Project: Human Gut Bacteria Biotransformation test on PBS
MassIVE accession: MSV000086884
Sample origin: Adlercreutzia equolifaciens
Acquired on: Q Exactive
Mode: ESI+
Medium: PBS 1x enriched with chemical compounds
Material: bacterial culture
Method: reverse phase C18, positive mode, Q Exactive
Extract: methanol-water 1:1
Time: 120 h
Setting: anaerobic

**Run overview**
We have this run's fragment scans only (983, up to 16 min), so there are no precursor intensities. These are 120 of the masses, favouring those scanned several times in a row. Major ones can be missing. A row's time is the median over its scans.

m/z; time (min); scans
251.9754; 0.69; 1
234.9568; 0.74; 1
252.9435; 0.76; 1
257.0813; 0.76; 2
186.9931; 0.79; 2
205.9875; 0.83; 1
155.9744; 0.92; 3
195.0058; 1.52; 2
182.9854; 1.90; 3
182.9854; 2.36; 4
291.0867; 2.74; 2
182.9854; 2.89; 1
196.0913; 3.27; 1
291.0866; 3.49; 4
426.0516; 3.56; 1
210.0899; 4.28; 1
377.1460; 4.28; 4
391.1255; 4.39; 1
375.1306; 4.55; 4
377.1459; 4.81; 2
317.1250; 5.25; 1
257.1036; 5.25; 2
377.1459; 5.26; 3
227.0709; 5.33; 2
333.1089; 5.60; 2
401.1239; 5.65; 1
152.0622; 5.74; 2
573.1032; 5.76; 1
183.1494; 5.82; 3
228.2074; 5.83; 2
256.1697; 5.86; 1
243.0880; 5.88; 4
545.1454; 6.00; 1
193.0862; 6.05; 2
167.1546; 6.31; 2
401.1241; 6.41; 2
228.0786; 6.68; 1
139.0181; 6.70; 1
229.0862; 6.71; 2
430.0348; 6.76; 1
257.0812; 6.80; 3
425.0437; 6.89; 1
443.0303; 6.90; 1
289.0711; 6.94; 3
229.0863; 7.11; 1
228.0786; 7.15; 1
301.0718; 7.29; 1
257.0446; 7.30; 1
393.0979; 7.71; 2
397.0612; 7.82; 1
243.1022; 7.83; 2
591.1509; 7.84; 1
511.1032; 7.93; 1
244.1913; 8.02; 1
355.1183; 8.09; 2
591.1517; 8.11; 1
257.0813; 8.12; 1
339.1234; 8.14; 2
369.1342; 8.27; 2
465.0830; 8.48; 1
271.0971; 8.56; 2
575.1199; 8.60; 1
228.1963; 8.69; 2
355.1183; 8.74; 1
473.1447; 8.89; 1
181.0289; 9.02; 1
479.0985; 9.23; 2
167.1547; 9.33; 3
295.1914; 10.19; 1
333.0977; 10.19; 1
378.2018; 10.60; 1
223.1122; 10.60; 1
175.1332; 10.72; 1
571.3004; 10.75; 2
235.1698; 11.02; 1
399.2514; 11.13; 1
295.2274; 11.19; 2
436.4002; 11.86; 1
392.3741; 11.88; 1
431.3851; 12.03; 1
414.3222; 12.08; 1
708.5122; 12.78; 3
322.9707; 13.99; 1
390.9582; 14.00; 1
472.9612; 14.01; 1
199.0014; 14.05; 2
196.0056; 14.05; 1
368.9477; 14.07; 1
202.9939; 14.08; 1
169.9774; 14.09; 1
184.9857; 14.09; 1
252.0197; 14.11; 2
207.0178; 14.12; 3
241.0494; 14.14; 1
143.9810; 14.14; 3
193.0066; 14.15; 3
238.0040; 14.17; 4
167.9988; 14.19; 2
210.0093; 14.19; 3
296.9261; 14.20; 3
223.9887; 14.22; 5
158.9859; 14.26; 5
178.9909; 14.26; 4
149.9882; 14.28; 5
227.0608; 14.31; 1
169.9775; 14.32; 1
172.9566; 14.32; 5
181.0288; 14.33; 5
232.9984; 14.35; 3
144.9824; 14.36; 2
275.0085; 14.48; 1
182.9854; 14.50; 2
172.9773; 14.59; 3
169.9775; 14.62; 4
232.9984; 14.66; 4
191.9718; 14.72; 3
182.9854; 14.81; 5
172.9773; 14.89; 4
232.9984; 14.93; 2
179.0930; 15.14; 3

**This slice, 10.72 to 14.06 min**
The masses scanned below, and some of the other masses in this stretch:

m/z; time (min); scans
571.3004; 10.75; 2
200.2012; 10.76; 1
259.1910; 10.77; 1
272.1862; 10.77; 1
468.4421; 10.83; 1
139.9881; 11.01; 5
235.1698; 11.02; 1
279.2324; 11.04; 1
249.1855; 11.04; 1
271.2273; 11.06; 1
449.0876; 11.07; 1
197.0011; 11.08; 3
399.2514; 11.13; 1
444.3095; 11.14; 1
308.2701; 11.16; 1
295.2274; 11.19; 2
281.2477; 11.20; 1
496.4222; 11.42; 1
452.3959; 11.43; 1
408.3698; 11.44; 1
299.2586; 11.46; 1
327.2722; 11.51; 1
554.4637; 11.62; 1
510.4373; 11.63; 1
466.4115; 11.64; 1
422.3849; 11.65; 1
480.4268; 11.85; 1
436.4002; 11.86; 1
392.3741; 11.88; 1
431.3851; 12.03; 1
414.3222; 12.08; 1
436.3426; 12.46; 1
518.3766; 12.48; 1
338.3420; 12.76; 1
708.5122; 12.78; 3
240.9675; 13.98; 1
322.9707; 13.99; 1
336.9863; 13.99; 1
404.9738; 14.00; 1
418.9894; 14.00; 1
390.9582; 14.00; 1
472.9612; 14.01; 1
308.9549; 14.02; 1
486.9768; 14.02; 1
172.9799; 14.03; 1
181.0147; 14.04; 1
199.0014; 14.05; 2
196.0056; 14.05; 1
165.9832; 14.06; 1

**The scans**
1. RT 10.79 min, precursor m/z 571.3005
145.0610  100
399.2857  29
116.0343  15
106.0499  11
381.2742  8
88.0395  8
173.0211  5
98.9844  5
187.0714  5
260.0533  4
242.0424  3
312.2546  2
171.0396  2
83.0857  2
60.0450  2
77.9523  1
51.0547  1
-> Ion formula probably C24H48N2O11P+. Likely class: Carboxylic acids and derivatives.
Annotated peaks: 399.2857 C21H39N2O5+ | 381.2742 C21H37N2O4+ | 260.0533 C6H15NO8P+ | 187.0714 C7H11N2O4+ | 173.0211 C3H10O6P+ | 145.0610 C5H9N2O3+ | 116.0343 C4H6NO3+ | 106.0499 C3H8NO3+ | 98.9844 H4O4P+ | 88.0395 C3H6NO2+

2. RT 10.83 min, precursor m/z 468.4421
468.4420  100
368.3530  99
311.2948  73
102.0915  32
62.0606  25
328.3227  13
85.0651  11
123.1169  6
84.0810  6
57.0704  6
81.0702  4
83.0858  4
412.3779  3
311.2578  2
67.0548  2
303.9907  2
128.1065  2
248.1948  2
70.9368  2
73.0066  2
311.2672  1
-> [M+H]+ of C29H57NO3; probably CCCCCCCCCCCCCCCCCC(=O)OCCN1C(C)(C)CC(O)CC1(C)C or a near isomer. Likely class: Fatty Acyls.
Annotated peaks: 468.4420 C29H58NO3+ (precursor) | 368.3530 C23H46NO2+ | 311.2948 C20H39O2+ | 123.1169 C9H15+ | 102.0915 C5H12NO+ | 85.0651 C5H9O+ | 84.0810 C5H10N+ | 62.0606 C2H8NO+ | 57.0704 C4H9+

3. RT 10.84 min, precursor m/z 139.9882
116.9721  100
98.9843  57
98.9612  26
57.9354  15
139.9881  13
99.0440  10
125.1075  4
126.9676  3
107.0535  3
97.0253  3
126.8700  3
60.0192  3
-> Reads as inorganic or metal-containing ion.

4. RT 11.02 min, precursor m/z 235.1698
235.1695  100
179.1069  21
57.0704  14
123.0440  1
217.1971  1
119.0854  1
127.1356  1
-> [M+H]+ of C15H22O2, probably 3,5-Ditert-butyl-4-hydroxybenzaldehyde, CC(C)(C)c1cc(C=O)cc(C(C)(C)C)c1O.
Annotated peaks: 235.1695 C15H23O2+ (precursor) | 179.1069 C11H15O2+ | 123.0440 C7H7O2+ | 57.0704 C4H9+
Chance of each structure for C15H22O2 [M+H]+: 3,5-Ditert-butyl-4-hydroxybenzaldehyde, CC(C)(C)c1cc(C=O)cc(C(C)(C)C)c1O (88%) | 3,5-Di-tert-butylsalicylaldehyde, CC(C)(C)c1cc(C=O)c(O)c(C(C)(C)C)c1 (6%) | not listed (6%)

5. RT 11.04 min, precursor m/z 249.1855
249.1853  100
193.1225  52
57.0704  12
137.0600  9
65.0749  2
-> [M+H]+ of C16H24O2, probably 3',5'-Bis(tert-butyl)-4'-hydroxyacetophenone, CC(=O)c1cc(C(C)(C)C)c(O)c(C(C)(C)C)c1.
Annotated peaks: 249.1853 C16H25O2+ (precursor) | 193.1225 C12H17O2+ | 137.0600 C8H9O2+ | 57.0704 C4H9+
Chance of each structure for C16H24O2 [M+H]+: 3',5'-Bis(tert-butyl)-4'-hydroxyacetophenone, CC(=O)c1cc(C(C)(C)C)c(O)c(C(C)(C)C)c1 (76%) | 1-(3,5-ditert-butyl-2-hydroxyphenyl)ethanone, CC(=O)c1cc(C(C)(C)C)cc(C(C)(C)C)c1O (3%) | 7-tert-butyl-2,2,8-trimethyl-3,4-dihydrochromen-6-ol, Cc1c2c(cc(O)c1C(C)(C)C)CCC(C)(C)O2 (3%) | not listed (18%)

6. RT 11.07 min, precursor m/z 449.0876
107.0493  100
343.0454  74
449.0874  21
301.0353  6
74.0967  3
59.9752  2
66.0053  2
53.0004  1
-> Formula candidates: C24H17O9+ 0.87. Assuming C24H17O9+: peaks explained: 343.0454 C17H11O8+, 301.0353 C15H9O7+, 107.0493 C7H7O+.

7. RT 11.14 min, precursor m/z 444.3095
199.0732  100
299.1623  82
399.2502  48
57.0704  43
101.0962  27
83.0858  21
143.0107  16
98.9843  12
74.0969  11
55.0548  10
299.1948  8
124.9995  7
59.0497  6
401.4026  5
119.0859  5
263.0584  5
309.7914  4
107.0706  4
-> C20H47NO7P+; most likely C20H43O7P as [M+NH4]+. No structure assigned. Likely class: Organic phosphoric acids and derivatives.
Annotated peaks: 399.2502 C18H40O7P+ | 299.1623 C12H28O6P+ | 199.0732 C6H16O5P+ | 143.0107 C2H8O5P+ | 124.9995 C2H6O4P+ | 119.0859 C9H11+ | 107.0706 C4H11O3+ | 101.0962 C6H13O+ | 98.9843 H4O4P+ | 83.0858 C6H11+ | 59.0497 C3H7O+ | 57.0704 C4H9+ | 55.0548 C4H7+

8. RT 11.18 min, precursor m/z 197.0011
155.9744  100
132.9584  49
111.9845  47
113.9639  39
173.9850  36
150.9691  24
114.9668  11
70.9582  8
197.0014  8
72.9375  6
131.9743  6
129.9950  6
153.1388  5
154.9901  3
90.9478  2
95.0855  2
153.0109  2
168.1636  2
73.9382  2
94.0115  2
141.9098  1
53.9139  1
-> Reads as inorganic or metal-containing ion.

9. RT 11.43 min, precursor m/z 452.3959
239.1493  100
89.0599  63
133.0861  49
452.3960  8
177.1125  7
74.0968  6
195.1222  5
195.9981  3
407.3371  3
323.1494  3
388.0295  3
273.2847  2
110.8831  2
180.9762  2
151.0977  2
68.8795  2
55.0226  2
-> [M+NH4]+ of C24H50O6; probably CCCCCCCCCCCCCCOCCOCCOCCOCCOCCO or a near isomer. Likely class: Organooxygen compounds.
Annotated peaks: 452.3960 C24H54NO6+ (precursor) | 239.1493 C10H23O6+ | 195.1222 C8H19O5+

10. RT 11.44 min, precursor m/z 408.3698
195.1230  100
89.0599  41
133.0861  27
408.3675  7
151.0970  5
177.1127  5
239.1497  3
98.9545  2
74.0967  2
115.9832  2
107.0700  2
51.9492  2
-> C22H50NO5+; most likely C22H46O5 as [M+NH4]+. No structure assigned. Likely class: Organooxygen compounds.
Annotated peaks: 408.3675 C22H50NO5+ (precursor) | 195.1230 C8H19O5+ | 151.0970 C6H15O4+
Chance of each structure for C22H46O5 [M+NH4]+: 2-[2-[2-(2-tetradecoxyethoxy)ethoxy]ethoxy]ethanol, CCCCCCCCCCCCCCOCCOCCOCCOCCO (30%) | CCCCCCCCCCCCC(C)OCCOCCOCCOCCO (in silico) (3%) | not listed (67%)

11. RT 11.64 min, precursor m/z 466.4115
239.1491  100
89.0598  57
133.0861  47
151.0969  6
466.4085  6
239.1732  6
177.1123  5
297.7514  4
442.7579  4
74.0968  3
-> C25H56NO6+; most likely C25H52O6 as [M+NH4]+. No structure assigned.
Annotated peaks: 466.4085 C25H56NO6+ (precursor) | 239.1491 C10H23O6+ | 151.0969 C6H15O4+
Chance of each structure for C25H52O6 [M+NH4]+: CCCCCCCCCCCCCCCOCCOCCOCCOCCOCCO (29%) | CCCCCCCCCCCCCC(C)OCCOCCOCCOCCOCCO (in silico) (6%) | not listed (65%)

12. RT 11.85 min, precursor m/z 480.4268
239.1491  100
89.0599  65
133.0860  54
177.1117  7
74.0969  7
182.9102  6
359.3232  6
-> Tentatively 2-[2-[2-[2-(2-hexadecoxyethoxy)ethoxy]ethoxy]ethoxy]ethanol, CCCCCCCCCCCCCCCCOCCOCCOCCOCCOCCO or a related isomer (C26H54O6, [M+NH4]+). Likely class: Organooxygen compounds.
Annotated peaks: 239.1491 C10H23O6+

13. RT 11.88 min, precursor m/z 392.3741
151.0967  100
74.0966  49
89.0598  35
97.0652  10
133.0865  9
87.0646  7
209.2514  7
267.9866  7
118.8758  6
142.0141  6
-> Ion formula probably C22H50NO4+. This spectrum alone may not be enough to confirm it.
Annotated peaks: 151.0967 C6H15O4+ | 97.0652 C6H9O+

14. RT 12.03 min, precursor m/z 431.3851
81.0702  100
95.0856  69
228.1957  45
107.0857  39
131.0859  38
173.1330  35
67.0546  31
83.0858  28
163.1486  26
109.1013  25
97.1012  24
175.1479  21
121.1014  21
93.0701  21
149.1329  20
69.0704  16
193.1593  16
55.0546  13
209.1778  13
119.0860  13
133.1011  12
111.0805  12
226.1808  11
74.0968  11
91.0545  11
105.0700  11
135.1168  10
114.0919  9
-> Formula candidates: C24H51N2O4+ 0.72. Assuming C24H51N2O4+: assigned ions: 228.1957 C13H26NO2+, 226.1808 C13H24NO2+, 193.1593 C13H21O+, 175.1479 C13H19+, 173.1330 C13H17+, 163.1486 C12H19+, 149.1329 C11H17+, 135.1168 C10H15+, 133.1011 C10H13+, 131.0859 C10H11+, 121.1014 C9H13+, 119.0860 C9H11+, 114.0919 C6H12NO+, 111.0805 C7H11O+, 109.1013 C8H13+, 107.0857 C8H11+, 105.0700 C8H9+, 97.1012 C7H13+, 95.0856 C7H11+, 93.0701 C7H9+, 91.0545 C7H7+, 83.0858 C6H11+, 81.0702 C6H9+, 74.0968 C4H12N+, 69.0704 C5H9+, 67.0546 C5H7+, 55.0546 C4H7+.

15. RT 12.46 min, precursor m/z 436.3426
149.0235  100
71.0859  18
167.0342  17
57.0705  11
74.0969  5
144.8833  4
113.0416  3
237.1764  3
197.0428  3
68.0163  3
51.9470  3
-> C26H46NO4+; most likely C26H42O4 as [M+NH4]+. No structure assigned. Likely class: Benzene and substituted derivatives.
Annotated peaks: 167.0342 C8H7O4+ | 149.0235 C8H5O3+ | 71.0859 C5H11+ | 57.0705 C4H9+
Chance of each structure for C26H42O4 [M+NH4]+: Dinonyl phthalate, CCCCCCCCCOC(=O)c1ccccc1C(=O)OCCCCCCCCC (11%) | Octyl decyl phthalate, CCCCCCCCCCOC(=O)c1ccccc1C(=O)OCCCCCCCC (5%) | 1-O-heptyl 2-O-undecyl benzene-1,2-dicarboxylate, CCCCCCCCCCCOC(=O)c1ccccc1C(=O)OCCCCCCC (4%) | bis(2-ethylheptyl) benzene-1,2-dicarboxylate, CCCCCC(CC)COC(=O)c1ccccc1C(=O)OCC(CC)CCCCC (3%) | not listed (77%)

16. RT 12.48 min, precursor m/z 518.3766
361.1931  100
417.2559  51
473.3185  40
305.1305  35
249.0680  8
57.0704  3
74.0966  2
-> Precursor loses C2H7N to 473.3185. Formula candidates: C31H53NO3P+ 0.33.

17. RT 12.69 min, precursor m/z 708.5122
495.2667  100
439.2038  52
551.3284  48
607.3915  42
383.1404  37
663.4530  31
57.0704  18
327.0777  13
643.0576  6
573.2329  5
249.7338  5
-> Precursor loses C2H7N to 663.4530. Formula candidates: C44H71NO4P+ 0.10.

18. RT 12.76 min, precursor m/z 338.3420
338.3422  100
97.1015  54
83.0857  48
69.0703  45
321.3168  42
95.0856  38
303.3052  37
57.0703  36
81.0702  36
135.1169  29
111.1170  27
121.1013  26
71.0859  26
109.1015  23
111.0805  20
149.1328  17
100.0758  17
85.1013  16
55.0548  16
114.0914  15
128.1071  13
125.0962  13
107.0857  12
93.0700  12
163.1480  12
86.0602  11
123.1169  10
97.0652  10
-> C22H44NO+; most likely C22H43NO as [M+H]+. No structure assigned. Likely class: Fatty Acyls.
Annotated peaks: 338.3422 C22H44NO+ (precursor) | 303.3052 C22H39+ | 163.1480 C12H19+ | 149.1328 C11H17+ | 135.1169 C10H15+ | 128.1071 C7H14NO+ | 125.0962 C8H13O+ | 123.1169 C9H15+ | 121.1013 C9H13+ | 114.0914 C6H12NO+ | 111.1170 C8H15+ | 111.0805 C7H11O+ | 109.1015 C8H13+ | 107.0857 C8H11+ | 100.0758 C5H10NO+ | 97.1015 C7H13+ | 97.0652 C6H9O+ | 95.0856 C7H11+ | 93.0700 C7H9+ | 86.0602 C4H8NO+ | 85.1013 C6H13+ | 83.0857 C6H11+ | 81.0702 C6H9+ | 71.0859 C5H11+ | 69.0703 C5H9+ | 57.0703 C4H9+ | 55.0548 C4H7+

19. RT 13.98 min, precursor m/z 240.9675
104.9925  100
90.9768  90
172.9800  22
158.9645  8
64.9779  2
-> Likely salt cluster ion: C4H5O6Na4+.

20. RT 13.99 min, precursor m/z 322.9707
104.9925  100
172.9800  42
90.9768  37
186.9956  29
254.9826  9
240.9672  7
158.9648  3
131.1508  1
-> Likely salt cluster ion: C6H8O8Na5+.

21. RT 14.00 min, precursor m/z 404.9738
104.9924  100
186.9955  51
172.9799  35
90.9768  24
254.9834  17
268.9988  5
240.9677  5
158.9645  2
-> Likely salt cluster ion: C8H9O8F3Na5+.

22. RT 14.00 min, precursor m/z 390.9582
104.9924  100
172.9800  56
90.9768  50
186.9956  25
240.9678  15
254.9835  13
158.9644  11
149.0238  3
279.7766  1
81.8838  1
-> Reads as inorganic or metal-containing ion.

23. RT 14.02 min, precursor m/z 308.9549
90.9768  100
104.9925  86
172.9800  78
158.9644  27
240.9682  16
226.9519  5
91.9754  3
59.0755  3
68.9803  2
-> Reads as inorganic or metal-containing ion.

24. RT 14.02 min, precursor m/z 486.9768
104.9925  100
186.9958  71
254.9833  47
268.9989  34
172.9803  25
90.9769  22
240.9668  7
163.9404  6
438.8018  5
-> Likely salt cluster ion: C10H12O10F3Na6+.

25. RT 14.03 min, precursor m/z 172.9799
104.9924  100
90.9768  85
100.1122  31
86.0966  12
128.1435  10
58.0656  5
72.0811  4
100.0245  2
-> Likely salt cluster ion: C3H4O4Na3+.

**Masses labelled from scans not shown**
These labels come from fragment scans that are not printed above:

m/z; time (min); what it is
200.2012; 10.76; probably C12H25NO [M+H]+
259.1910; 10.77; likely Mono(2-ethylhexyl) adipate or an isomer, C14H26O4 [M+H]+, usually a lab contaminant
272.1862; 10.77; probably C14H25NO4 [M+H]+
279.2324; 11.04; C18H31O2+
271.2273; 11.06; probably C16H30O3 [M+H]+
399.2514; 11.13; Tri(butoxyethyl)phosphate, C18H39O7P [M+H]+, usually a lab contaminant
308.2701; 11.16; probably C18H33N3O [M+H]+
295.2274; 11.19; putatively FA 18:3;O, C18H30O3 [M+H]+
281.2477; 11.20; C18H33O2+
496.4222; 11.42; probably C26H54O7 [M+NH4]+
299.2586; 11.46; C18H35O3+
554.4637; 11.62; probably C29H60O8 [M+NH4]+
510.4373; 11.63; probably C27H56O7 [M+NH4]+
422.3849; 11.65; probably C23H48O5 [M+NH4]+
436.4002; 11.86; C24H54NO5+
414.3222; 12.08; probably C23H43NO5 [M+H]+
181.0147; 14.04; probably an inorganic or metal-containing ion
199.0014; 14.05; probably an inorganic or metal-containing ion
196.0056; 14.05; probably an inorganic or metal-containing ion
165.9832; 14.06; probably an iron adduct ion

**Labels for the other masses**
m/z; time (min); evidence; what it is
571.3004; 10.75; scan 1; tentatively C24H48N2O11P+
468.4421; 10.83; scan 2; likely CCCCCCCCCCCCCCCCCC(=O)OCCN1C(C)(C)CC(O)CC1(C)C or an isomer, C29H57NO3 [M+H]+, usually a lab contaminant
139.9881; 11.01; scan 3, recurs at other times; probably an inorganic or metal-containing ion (perhaps background, or a peak's tail)
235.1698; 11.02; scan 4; likely 3,5-Ditert-butyl-4-hydroxybenzaldehyde, C15H22O2 [M+H]+, usually a lab contaminant
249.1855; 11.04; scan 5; likely 3',5'-Bis(tert-butyl)-4'-hydroxyacetophenone, C16H24O2 [M+H]+, usually a lab contaminant
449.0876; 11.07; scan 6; unlabelled
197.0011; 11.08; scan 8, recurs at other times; probably an inorganic or metal-containing ion (perhaps background, or a peak's tail)
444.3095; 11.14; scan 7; probably C20H43O7P [M+NH4]+
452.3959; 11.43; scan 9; likely CCCCCCCCCCCCCCOCCOCCOCCOCCOCCO or an isomer, C24H50O6 [M+NH4]+, usually a lab contaminant
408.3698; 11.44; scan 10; probably C22H46O5 [M+NH4]+
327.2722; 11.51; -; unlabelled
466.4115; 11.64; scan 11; probably C25H52O6 [M+NH4]+
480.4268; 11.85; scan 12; tentatively 2-[2-[2-[2-(2-hexadecoxyethoxy)ethoxy]ethoxy]ethoxy]ethanol or an isomer, C26H54O6 [M+NH4]+, usually a lab contaminant
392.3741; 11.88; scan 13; tentatively C22H50NO4+
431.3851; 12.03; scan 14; unlabelled
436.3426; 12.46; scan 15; probably C26H42O4 [M+NH4]+
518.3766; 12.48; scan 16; unlabelled
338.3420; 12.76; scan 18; probably C22H43NO [M+H]+
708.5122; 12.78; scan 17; unlabelled
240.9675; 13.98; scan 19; probably a salt cluster ion
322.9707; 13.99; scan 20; probably a salt cluster ion
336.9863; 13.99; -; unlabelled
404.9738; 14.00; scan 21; probably a salt cluster ion
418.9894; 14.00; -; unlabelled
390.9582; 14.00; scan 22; probably an inorganic or metal-containing ion
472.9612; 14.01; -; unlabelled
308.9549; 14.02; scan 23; probably an inorganic or metal-containing ion
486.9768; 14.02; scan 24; probably a salt cluster ion
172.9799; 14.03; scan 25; probably a salt cluster ion